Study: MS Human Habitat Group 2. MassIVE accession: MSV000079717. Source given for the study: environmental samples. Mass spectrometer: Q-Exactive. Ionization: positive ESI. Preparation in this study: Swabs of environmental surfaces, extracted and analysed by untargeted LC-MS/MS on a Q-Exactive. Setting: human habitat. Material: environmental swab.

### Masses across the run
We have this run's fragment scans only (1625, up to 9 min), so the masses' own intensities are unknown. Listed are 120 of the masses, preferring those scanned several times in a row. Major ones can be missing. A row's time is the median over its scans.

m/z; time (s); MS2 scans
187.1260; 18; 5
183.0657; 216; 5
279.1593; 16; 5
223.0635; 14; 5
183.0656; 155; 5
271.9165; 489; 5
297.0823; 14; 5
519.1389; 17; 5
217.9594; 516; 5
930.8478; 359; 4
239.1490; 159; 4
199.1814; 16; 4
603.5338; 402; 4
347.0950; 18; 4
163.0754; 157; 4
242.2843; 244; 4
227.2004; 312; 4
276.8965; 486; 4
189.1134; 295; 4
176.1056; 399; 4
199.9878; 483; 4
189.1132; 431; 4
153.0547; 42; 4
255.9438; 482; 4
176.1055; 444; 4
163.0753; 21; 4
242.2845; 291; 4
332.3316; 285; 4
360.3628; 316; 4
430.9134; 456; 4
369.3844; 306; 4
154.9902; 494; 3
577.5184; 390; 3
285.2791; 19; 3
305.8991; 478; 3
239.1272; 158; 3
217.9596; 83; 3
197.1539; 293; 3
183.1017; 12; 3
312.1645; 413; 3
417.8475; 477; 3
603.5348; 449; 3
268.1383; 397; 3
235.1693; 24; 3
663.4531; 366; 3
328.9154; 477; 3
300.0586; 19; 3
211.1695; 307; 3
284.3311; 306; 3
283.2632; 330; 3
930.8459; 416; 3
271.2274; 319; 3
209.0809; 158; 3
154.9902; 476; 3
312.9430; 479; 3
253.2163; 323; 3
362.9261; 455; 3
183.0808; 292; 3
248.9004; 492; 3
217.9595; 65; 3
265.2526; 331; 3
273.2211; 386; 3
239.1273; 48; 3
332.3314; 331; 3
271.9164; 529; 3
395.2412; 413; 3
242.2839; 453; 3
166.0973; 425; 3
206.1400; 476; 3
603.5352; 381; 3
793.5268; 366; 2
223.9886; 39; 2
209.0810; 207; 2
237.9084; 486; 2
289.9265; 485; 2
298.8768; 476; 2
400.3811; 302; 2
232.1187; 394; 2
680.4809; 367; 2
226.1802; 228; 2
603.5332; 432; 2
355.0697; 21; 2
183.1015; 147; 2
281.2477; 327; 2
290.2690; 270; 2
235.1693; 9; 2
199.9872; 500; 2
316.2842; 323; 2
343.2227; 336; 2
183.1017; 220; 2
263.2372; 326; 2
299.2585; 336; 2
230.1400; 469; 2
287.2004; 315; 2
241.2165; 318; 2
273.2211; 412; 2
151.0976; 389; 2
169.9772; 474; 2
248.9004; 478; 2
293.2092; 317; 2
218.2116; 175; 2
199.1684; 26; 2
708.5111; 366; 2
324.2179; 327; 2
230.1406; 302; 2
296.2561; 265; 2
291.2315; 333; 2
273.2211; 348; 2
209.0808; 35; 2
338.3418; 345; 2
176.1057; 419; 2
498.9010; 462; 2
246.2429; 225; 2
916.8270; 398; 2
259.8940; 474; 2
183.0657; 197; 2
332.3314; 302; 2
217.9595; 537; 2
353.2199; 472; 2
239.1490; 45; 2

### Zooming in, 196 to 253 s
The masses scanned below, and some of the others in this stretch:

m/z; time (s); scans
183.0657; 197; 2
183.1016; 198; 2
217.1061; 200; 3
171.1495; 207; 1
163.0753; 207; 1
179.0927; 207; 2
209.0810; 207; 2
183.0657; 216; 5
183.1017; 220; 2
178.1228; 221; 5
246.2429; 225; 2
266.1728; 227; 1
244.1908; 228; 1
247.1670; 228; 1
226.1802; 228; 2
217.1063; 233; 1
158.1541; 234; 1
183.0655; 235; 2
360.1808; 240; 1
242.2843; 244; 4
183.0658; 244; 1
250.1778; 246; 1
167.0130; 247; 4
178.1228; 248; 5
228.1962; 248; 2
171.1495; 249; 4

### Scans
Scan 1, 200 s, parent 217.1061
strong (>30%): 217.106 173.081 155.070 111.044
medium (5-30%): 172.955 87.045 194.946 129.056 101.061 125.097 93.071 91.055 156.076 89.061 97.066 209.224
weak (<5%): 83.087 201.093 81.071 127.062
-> Low-mass fragments fit 91.055 C7H7+, 89.061 C4H9O2+, 87.045 C4H7O2+, 81.071 C6H9+. Tentative formulas, best first: C10H17O5+, score 0.48.

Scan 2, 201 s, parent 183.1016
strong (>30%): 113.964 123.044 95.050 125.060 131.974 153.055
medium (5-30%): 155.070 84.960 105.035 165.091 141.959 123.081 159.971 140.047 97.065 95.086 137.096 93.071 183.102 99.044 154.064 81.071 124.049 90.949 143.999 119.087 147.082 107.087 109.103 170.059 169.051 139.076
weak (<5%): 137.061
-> C10H15O3+; most likely C10H14O3 as [M+H]+. No structure assigned. (p = 0.79).
Assigned peaks:
m/z 183.102 precursor
m/z 165.091 C10H13O2+
m/z 155.070 C8H11O3+
m/z 153.055 C8H9O3+
m/z 140.047 C7H8O3+•
m/z 139.076 C8H11O2+
m/z 137.096 C9H13O+
m/z 137.061 C8H9O2+
m/z 125.060 C7H9O2+
m/z 123.081 C8H11O+
m/z 123.044 C7H7O2+
m/z 99.044 C5H7O2+
m/z 97.065 C6H9O+
m/z 95.086 C7H11+
m/z 95.050 C6H7O+

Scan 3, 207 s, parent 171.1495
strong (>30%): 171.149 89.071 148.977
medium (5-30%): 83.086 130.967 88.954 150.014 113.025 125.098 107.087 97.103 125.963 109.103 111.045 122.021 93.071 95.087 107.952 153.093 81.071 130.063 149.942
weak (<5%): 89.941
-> Tentative composition C9H19N2O+.

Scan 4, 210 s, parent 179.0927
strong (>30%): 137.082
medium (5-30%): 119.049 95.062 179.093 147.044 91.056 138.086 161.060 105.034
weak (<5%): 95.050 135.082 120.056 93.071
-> Tentative composition C8H11N4O+. This spectrum alone may not be enough to confirm it. (p = 0.68).
Assigned peaks:
m/z 179.093 precursor
m/z 147.044 C7H5N3O+•
m/z 137.082 C6H9N4+
m/z 120.056 C6H6N3+
m/z 95.050 C6H7O+

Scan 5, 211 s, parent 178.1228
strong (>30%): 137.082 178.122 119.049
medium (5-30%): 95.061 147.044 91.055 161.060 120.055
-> Ion formula C11H16NO+; adduct and structure open. This scan alone may not settle the call.

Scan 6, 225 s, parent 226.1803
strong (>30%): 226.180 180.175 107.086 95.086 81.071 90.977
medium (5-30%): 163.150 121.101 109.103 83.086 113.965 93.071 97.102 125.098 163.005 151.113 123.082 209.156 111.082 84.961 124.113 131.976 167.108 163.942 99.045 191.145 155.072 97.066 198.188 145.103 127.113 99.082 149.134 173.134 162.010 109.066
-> Ion formula C13H24NO2+; adduct and structure open.

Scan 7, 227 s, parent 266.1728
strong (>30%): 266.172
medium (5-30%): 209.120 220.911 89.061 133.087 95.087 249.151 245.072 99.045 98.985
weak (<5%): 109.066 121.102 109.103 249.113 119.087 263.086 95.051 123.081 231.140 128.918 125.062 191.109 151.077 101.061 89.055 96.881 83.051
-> Tentative composition C13H25NNaO3+. Another ion of the same compound would help confirm this.

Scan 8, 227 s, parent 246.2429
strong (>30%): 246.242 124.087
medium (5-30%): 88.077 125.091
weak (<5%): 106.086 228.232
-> Ion formula C14H32NO2+; adduct and structure open.

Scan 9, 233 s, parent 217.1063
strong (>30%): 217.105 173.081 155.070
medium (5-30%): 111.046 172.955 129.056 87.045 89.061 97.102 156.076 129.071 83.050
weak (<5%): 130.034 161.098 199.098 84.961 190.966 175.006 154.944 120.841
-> Low-mass fragments fit 97.102 C7H13+, 89.061 C4H9O2+, 87.045 C4H7O2+.

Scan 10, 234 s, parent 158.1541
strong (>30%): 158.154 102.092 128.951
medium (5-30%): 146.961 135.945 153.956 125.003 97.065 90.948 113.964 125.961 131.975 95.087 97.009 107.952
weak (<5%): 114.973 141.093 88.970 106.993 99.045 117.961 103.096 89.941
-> Tentative composition C9H20NO+.

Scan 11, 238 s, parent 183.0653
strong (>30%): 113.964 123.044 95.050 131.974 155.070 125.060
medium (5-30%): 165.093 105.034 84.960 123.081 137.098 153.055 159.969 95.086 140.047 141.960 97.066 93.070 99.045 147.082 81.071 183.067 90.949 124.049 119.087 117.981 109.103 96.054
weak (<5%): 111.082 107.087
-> Ion formula C9H11O4+; adduct and structure open. (p = 1.00). Class: Phenols.
Assigned peaks:
m/z 183.067 precursor
m/z 155.070 C8H11O3+
m/z 153.055 C8H9O3+
m/z 140.047 C7H8O3+•
m/z 125.060 C7H9O2+
m/z 123.044 C7H7O2+
m/z 105.034 C7H5O+
m/z 99.045 C5H7O2+
m/z 95.086 C7H11+
m/z 95.050 C6H7O+
m/z 93.070 C7H9+
m/z 81.071 C6H9+

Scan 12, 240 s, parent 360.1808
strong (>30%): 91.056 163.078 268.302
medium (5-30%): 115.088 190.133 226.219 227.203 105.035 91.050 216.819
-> Ion formula C20H26NO5+; adduct and structure open. This scan alone may not settle the call.

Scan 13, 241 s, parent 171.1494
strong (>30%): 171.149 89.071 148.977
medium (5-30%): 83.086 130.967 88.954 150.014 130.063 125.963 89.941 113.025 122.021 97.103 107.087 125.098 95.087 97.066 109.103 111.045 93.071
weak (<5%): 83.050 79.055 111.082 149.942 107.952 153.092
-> Tentative composition C9H19N2O+.

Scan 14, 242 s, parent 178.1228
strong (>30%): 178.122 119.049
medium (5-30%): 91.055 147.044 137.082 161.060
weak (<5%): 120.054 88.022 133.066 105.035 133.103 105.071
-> Ion formula C11H16NO+; adduct and structure open. (p = 1.00).
Assigned peaks:
m/z 178.122 precursor
m/z 133.066 C9H9O+
m/z 119.049 C8H7O+
m/z 91.055 C7H7+

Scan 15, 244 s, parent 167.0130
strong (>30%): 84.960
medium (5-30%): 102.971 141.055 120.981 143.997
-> Probably not a sample metabolite as such: calcium adduct ion, CaC5H7N2O2+. (p = 0.89)

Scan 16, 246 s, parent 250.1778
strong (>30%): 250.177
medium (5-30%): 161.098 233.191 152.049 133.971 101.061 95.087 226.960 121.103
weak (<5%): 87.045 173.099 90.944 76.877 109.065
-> Ion formula C13H25NNaO2+; adduct and structure open. Another ion of the same compound would help confirm this.

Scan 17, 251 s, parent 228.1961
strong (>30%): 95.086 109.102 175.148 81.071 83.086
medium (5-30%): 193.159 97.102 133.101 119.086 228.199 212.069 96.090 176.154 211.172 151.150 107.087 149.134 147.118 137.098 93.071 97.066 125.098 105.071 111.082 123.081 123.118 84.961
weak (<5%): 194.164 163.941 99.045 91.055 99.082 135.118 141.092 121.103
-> Ion formula C13H26NO2+; adduct and structure open. (p = 1.00). Class: Fatty Acyls.
Assigned peaks:
m/z 228.199 precursor
m/z 193.159 C13H21O+
m/z 175.148 C13H19+
m/z 141.092 C8H13O2+
m/z 135.118 C10H15+
m/z 133.101 C10H13+
m/z 123.118 C9H15+
m/z 123.081 C8H11O+
m/z 121.103 C9H13+
m/z 119.086 C9H11+
m/z 111.082 C7H11O+
m/z 109.102 C8H13+
m/z 99.082 C6H11O+
m/z 99.045 C5H7O2+
m/z 97.102 C7H13+
m/z 95.086 C7H11+
m/z 93.071 C7H9+
m/z 91.055 C7H7+
m/z 83.086 C6H11+
m/z 81.071 C6H9+

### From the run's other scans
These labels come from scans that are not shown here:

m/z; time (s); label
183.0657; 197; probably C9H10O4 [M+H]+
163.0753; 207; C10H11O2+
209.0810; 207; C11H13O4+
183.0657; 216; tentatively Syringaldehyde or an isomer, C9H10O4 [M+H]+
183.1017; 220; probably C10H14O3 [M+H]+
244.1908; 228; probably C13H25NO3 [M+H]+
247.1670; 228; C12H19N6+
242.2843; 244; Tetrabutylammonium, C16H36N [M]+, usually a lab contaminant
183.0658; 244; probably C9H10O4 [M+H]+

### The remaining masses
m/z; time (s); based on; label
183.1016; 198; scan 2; probably C10H14O3 [M+H]+
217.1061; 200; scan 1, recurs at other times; unassigned (perhaps background, or a peak's tail)
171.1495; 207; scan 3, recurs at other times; tentatively C9H19N2O+ (perhaps background, or a peak's tail)
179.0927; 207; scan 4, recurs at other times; tentatively C8H11N4O+ (perhaps background, or a peak's tail)
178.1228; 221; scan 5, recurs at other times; probably C11H16NO+ (perhaps background, or a peak's tail)
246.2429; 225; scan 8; probably C14H32NO2+
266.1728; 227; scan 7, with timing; probably [M+Na]+ of the molecule that gives 244.1908 (C13H25NO3)
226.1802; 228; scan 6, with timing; probably [M+H-H2O]+ of the molecule that gives 244.1908 (C13H25NO3)
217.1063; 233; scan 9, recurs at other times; unassigned (perhaps background, or a peak's tail)
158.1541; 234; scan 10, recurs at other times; tentatively C9H20NO+ (perhaps background, or a peak's tail)
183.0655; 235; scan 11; C9H11O4+
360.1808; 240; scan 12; probably C20H26NO5+
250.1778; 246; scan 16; probably C13H25NNaO2+
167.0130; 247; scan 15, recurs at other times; probably a calcium adduct ion (perhaps background, or a peak's tail)
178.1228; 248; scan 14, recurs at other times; C11H16NO+ (perhaps background, or a peak's tail)
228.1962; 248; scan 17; C13H26NO2+
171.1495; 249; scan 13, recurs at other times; tentatively C9H19N2O+ (perhaps background, or a peak's tail)

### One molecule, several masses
- At 228 s, 3 masses probably come from one molecule, C13H25NO3: 244.1908 [M+H]+, 266.1728 [M+Na]+ and 226.1802 [M+H-H2O]+.